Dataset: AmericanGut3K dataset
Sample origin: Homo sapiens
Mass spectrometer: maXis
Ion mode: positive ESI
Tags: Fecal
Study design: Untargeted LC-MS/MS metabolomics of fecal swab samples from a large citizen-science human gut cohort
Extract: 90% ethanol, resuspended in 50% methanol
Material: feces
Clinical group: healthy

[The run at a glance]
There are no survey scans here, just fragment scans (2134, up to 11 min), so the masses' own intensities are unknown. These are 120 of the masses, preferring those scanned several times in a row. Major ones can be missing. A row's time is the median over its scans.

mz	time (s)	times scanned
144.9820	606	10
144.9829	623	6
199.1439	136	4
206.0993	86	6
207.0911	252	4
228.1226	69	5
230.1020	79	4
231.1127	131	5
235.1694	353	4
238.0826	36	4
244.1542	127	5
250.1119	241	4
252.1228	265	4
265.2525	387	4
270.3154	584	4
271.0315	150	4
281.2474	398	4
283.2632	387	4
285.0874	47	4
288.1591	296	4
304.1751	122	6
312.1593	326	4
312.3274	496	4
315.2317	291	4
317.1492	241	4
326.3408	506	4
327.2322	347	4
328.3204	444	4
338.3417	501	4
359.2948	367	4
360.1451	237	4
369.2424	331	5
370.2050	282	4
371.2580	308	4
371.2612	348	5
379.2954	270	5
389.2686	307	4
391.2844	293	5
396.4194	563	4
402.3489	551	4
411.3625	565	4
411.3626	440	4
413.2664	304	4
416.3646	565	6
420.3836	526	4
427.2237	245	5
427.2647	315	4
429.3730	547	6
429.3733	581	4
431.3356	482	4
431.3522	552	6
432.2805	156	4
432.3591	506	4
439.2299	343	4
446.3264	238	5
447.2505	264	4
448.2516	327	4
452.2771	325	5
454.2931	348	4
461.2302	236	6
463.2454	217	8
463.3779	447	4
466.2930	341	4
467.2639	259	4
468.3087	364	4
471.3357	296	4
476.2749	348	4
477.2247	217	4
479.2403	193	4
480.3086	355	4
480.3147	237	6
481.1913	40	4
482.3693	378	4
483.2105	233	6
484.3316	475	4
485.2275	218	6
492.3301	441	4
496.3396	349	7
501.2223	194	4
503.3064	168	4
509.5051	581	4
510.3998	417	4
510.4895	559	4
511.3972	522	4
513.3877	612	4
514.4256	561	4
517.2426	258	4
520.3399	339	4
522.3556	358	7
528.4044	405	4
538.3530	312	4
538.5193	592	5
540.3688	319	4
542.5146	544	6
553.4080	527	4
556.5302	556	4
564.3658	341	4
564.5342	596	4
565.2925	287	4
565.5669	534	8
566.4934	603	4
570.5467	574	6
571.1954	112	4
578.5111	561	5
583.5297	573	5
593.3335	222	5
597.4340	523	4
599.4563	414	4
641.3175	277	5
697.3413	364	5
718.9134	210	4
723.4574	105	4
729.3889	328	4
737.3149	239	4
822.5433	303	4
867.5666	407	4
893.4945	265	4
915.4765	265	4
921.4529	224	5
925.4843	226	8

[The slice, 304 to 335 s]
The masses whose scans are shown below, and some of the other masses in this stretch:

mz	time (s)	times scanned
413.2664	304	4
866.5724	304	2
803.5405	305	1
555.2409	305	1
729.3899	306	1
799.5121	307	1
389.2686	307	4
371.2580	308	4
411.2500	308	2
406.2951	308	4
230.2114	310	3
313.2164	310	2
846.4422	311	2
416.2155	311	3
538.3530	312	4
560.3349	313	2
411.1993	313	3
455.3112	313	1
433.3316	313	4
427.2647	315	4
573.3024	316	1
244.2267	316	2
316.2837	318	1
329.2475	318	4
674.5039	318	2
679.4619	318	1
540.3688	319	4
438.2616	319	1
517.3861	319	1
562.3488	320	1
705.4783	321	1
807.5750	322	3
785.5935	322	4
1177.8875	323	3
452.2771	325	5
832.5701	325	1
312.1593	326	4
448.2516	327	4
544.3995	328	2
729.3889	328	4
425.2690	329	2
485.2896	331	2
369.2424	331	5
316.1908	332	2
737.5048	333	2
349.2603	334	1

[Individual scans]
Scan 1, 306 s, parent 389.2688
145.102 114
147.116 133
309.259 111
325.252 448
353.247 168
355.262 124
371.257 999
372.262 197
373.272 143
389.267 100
The ion is C24H37O4+. (p = 1.00). Class: Steroids and steroid derivatives.
Assigned peaks:
- 145.102 C11H13+
- 147.116 C11H15+
- 325.252 C23H33O+ (loss of CH2O2 + H2O)
- 353.247 C24H33O2+ (loss of 2 H2O)
- 371.257 C24H35O3+ (loss of H2O)
- 389.267 C24H37O4+ precursor

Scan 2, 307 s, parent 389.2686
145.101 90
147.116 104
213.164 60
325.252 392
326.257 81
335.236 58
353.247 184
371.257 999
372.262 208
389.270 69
The ion is C24H37O4+. (p = 1.00).
Assigned peaks:
- 145.101 C11H13+
- 147.116 C11H15+
- 213.164 C16H21+
- 325.252 C23H33O+ (loss of CH2O2 + H2O)
- 335.236 C24H31O+ (loss of 3 H2O)
- 353.247 C24H33O2+ (loss of 2 H2O)
- 371.257 C24H35O3+ (loss of H2O)
- 389.270 C24H37O4+ precursor

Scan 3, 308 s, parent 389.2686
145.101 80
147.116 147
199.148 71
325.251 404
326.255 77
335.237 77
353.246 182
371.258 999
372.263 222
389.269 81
The ion is C24H37O4+. (p = 1.00).
Assigned peaks:
- 145.101 C11H13+
- 147.116 C11H15+
- 199.148 C15H19+
- 325.251 C23H33O+ (loss of CH2O2 + H2O)
- 335.237 C24H31O+ (loss of 3 H2O)
- 353.246 C24H33O2+ (loss of 2 H2O)
- 371.258 C24H35O3+ (loss of H2O)
- 389.269 C24H37O4+ precursor

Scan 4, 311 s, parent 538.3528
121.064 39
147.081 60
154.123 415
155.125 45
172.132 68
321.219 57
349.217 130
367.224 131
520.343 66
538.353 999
Likely formula C33H47NO5 ([M+H]+, ion C33H48NO5+). (p = 0.80). Class: Steroids and steroid derivatives. A better scan would help confirm this.
Assigned peaks:
- 121.064 C8H9O+
- 154.123 C9H16NO+
- 172.132 C9H18NO2+
- 321.219 C23H29O+
- 349.217 C24H29O2+
- 520.343 C33H46NO4+ (loss of H2O)
- 538.353 C33H48NO5+ precursor
Ranked candidates for C33H47NO5 [M+H]+:
- 0.15 CC(CCC(=O)NC(Cc1ccccc1)C(=O)O)C1CCC2C3CCC4CC(O)CCC4(C)C3CC(=O)C12C (in silico)
- 0.85 something else

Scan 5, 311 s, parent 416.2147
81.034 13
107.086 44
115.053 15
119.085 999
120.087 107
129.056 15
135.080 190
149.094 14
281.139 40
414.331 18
Low-mass fragments fit 135.080 C9H11O+, 119.085 C9H11+.

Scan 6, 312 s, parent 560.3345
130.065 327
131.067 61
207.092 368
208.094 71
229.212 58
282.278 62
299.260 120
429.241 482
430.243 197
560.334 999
Comes out with scan 4, and the two masses fit one molecule, C33H47NO5, as [M+H]+ there and [M+Na]+ here. Going by this scan only: Best ion formula, uncertain: C31H42N7O3+. (p = 0.58).
Assigned peaks:
- 130.065 C9H8N+
- 207.092 C14H11N2+
- 229.212 C10H25N6+
- 299.260 C21H33N+•
- 560.334 C31H42N7O3+ precursor
Ranked candidates for C31H41N7O3 [M+H]+:
- 0.19 CCCC(C(=O)NC1CCCCN(Cc2cccc(-c3ccccc3-c3nn[nH]n3)c2)C1=O)C(CC(C)C)C(N)=O
- 0.81 something else

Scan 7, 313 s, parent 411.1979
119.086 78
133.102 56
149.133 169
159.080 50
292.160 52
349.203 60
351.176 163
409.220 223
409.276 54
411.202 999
Losses from the precursor: C2H4O2 to 351.176. Low-mass fragments fit 149.133 C11H17+, 133.102 C10H13+, 119.086 C9H11+.

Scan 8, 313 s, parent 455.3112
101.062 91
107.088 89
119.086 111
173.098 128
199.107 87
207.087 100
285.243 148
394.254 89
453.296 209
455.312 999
The ion is C27H44NaO4+. This ion alone may not settle the call.

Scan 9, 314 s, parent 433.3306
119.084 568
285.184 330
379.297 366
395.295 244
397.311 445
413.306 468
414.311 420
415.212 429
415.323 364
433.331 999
The ion is C27H45O4+.

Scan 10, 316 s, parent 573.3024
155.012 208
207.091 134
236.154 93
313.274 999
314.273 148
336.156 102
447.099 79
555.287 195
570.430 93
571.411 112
A weak lead: LPI 16:0, C25H49O12P, [M+H]+. (p = 0.58).
Assigned peaks:
- 313.274 C19H37O3+

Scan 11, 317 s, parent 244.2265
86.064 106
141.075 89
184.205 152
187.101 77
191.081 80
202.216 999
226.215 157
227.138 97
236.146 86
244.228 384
Likely formula C14H29NO2 ([M+H]+, ion C14H30NO2+). (p = 0.93).
Assigned peaks:
- 184.205 C12H26N+ (loss of C2H4O2)
- 202.216 C12H28NO+ (loss of C2H2O)
- 244.228 C14H30NO2+ precursor
Ranked candidates for C14H29NO2 [M+H]+:
- 0.34 N-(12-hydroxydodecyl)acetamide, CC(=O)NCCCCCCCCCCCCO
- 0.66 something else

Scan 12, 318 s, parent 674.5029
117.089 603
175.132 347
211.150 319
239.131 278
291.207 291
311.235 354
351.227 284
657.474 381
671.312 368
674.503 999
The ion is C33H72NO12+. A better scan would help confirm this.

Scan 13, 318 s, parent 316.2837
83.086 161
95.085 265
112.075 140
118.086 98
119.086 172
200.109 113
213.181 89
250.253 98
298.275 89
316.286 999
Low-mass fragments fit 118.086 C5H12NO2+, 95.085 C7H11+, 83.086 C6H11+.

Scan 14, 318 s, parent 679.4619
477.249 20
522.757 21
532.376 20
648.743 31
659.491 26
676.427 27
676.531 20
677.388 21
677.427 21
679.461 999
Best ion formula, uncertain: C33H68NaO12+. This ion alone may not settle the call.

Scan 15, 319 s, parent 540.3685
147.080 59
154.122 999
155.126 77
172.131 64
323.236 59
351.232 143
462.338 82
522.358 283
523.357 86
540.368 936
Best ion formula, uncertain: C33H50NO5+. (p = 0.66).
Assigned peaks:
- 147.080 C10H11O+
- 154.122 C9H16NO+
- 323.236 C23H31O+
- 351.232 C24H31O2+
- 522.358 C33H48NO4+ (loss of H2O)
- 540.368 C33H50NO5+ precursor

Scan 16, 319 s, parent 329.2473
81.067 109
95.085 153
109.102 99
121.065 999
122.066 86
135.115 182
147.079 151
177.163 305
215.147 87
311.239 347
Likely formula C22H32O2 ([M+H]+, ion C22H33O2+). A better scan would help confirm this. (p = 0.75).
Assigned peaks:
- 95.085 C7H11+
- 109.102 C8H13+
- 121.065 C8H9O+
- 147.079 C10H11O+
- 177.163 C13H21+
Ranked candidates for C22H32O2 [M+H]+:
- 0.27 CC(CO)C1CCC2C3CCC4=CC(=O)C=CC4(C)C3CCC12C
- 0.07 CCC1(C)CC(O)C2(C)CCC3c4ccc(OC)cc4CCC3C12
- 0.07 CCCCC12CCC3c4ccc(OC)cc4CCC3C1CCC2O
- 0.59 something else

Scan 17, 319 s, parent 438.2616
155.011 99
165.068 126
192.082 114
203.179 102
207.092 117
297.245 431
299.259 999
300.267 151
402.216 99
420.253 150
The ion is C20H41NO7P+. A better scan would help confirm this.

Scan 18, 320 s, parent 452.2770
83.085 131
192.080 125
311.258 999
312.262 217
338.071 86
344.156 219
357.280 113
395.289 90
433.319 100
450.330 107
Fragments are those of a lysophosphatidylethanolamine. Mass fits LPE 16:1, C21H42NO7P, as [M+H]+.
Assigned peaks:
- 83.085 C6H11+
- 192.080 C14H10N+
- 311.258 C19H35O3+

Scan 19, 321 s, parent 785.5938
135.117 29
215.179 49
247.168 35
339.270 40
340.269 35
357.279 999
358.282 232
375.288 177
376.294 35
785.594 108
The ion is C48H81O8+. (p = 1.00).
Assigned peaks:
- 215.179 C16H23+
- 357.279 C24H37O2+
- 375.288 C24H39O3+
- 785.594 C48H81O8+ precursor

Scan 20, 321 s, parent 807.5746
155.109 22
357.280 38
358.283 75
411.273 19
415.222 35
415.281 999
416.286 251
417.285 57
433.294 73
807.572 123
The ion is C48H80NaO8+. (p = 0.97).
Assigned peaks:
- 415.281 C24H40NaO4+
- 433.294 C26H41O5+
- 807.572 C48H80NaO8+ precursor

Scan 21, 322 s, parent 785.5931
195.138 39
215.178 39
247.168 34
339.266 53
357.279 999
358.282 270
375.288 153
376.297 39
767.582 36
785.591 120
The ion is C48H81O8+. (p = 1.00).
Assigned peaks:
- 357.279 C24H37O2+
- 375.288 C24H39O3+
- 785.591 C48H81O8+ precursor

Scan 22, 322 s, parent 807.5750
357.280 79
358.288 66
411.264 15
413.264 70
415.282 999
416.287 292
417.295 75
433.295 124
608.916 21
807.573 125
The ion is C48H80NaO8+. (p = 1.00).
Assigned peaks:
- 413.264 C24H38NaO4+
- 417.295 C24H42NaO4+
- 433.295 C26H41O5+
- 807.573 C48H80NaO8+ precursor

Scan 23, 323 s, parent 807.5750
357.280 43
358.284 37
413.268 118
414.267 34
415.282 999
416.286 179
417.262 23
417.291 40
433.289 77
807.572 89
The ion is C48H80NaO8+. (p = 1.00).
Assigned peaks:
- 357.280 C24H37O2+
- 413.268 C26H37O4+
- 807.572 C48H80NaO8+ precursor

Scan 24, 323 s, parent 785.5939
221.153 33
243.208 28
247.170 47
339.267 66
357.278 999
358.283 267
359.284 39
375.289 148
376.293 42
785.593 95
The ion is C48H81O8+. (p = 1.00). Class: Steroids and steroid derivatives.
Assigned peaks:
- 339.267 C24H35O+
- 357.278 C24H37O2+
- 375.289 C24H39O3+
- 785.593 C48H81O8+ precursor

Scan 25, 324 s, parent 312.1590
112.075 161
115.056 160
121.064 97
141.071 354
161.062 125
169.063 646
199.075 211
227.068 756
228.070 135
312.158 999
The ion is C19H22NO3+.

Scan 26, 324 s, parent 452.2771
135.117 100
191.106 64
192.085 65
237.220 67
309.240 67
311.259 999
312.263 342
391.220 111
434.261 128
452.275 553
LPE 16:1, C21H42NO7P, [M+H]+; lysophosphatidylethanolamine by its class-specific fragments.
Assigned peaks:
- 135.117 C10H15+
- 191.106 C12H15O2+
- 237.220 C16H29O+
- 452.275 C21H43NO7P+ precursor

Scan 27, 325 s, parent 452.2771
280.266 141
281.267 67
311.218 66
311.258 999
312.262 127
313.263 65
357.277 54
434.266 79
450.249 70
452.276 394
[M+H]+ of LPE 16:1, C21H42NO7P (rule-based lipid annotation).
Assigned peaks:
- 311.258 C19H35O3+
- 434.266 C21H41NO6P+ (loss of H2O)
- 452.276 C21H43NO7P+ precursor

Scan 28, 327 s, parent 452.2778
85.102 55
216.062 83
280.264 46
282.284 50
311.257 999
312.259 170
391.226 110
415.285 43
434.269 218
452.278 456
lysophosphatidylethanolamine; LPE 16:1; C21H42NO7P; [M+H]+.
Assigned peaks:
- 85.102 C6H13+
- 216.062 C5H15NO6P+
- 280.264 C18H34NO+
- 311.257 C19H35O3+
- 452.278 C21H43NO7P+ precursor

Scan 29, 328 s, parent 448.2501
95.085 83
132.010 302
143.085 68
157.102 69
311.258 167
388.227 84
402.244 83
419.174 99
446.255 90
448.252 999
Losses from the precursor: CH2O2 to 402.244, C2H4O2 to 388.227. Low-mass fragments fit 143.085 C11H11+, 95.085 C7H11+.

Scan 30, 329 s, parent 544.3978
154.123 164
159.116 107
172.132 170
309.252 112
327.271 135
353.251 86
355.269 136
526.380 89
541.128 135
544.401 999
Best ion formula, uncertain: C33H54NO5+. A better scan would help confirm this.

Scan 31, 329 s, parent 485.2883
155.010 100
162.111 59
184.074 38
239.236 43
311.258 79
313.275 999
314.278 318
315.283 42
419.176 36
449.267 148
The ion is C22H46O9P+. A better scan would help confirm this.

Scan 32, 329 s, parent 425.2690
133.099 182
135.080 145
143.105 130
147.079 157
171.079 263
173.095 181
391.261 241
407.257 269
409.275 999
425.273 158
Best ion formula, uncertain: C27H37O4+.

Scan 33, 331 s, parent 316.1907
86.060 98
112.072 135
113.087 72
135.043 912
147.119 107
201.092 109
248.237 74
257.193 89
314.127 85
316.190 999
Likely formula C19H25NO3 ([M+H]+, ion C19H26NO3+). (p = 0.79).
Assigned peaks:
- 86.060 C4H8NO+
- 135.043 C8H7O2+
- 316.190 C19H26NO3+ precursor
Ranked candidates for C19H25NO3 [M+H]+:
- 0.14 piperettine, O=C(CCCCC=Cc1ccc2c(c1)OCO2)N1CCCCC1
- 0.86 something else

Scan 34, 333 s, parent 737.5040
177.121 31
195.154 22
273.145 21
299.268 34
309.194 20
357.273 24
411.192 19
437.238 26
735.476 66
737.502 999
Best ion formula, uncertain: C36H74NaO13+. This ion alone may not settle the call.

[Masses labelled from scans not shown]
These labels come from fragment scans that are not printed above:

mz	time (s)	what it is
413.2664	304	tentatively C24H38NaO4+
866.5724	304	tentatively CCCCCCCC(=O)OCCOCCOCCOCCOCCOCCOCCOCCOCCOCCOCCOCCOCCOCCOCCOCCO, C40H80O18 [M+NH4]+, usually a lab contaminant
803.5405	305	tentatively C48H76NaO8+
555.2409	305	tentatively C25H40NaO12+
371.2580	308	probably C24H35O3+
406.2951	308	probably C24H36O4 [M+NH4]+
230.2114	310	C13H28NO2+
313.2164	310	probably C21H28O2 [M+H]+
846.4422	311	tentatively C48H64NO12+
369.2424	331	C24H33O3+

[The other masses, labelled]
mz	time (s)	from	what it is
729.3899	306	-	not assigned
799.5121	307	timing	probably [2M+Na]+ of the molecule that gives 406.2951 (C24H36O4)
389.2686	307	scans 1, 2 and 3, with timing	probably [M+H]+ of the molecule that gives 406.2951 (C24H36O4)
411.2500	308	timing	probably [M+Na]+ of the molecule that gives 406.2951 (C24H36O4)
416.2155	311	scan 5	not assigned
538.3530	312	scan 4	probably C33H47NO5 [M+H]+
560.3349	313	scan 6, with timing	tentatively C31H42N7O3+, though it may just be [M+Na]+ of the molecule that gives 538.3530 (C33H47NO5)
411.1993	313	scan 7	not assigned
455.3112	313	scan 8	probably C27H44NaO4+
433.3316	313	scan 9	probably C27H45O4+
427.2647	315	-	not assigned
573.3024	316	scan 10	tentatively LPI 16:0, C25H49O12P [M+H]+
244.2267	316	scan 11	probably C14H29NO2 [M+H]+
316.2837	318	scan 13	not assigned
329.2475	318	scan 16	probably C22H32O2 [M+H]+
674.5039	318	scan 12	probably C33H72NO12+
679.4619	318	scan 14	tentatively C33H68NaO12+
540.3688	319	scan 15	tentatively C33H50NO5+
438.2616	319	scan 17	probably C20H41NO7P+
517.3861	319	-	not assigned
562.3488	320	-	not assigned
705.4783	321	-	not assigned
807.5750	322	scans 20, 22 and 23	C48H80NaO8+
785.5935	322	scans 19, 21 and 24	C48H81O8+
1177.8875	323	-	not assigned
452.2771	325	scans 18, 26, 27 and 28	LPE 16:1, C21H42NO7P [M+H]+
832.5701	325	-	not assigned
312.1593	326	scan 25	probably C19H22NO3+
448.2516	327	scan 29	not assigned
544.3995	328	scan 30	tentatively C33H54NO5+
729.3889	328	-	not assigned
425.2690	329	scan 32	tentatively C27H37O4+
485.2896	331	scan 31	probably C22H46O9P+
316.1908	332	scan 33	probably C19H25NO3 [M+H]+
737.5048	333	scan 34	tentatively C36H74NaO13+
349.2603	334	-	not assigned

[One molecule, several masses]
- At 308 s, 4 masses probably come from one molecule, C24H36O4: 406.2951 [M+NH4]+, 389.2686 [M+H]+, 411.2500 [M+Na]+ and 799.5121 [2M+Na]+.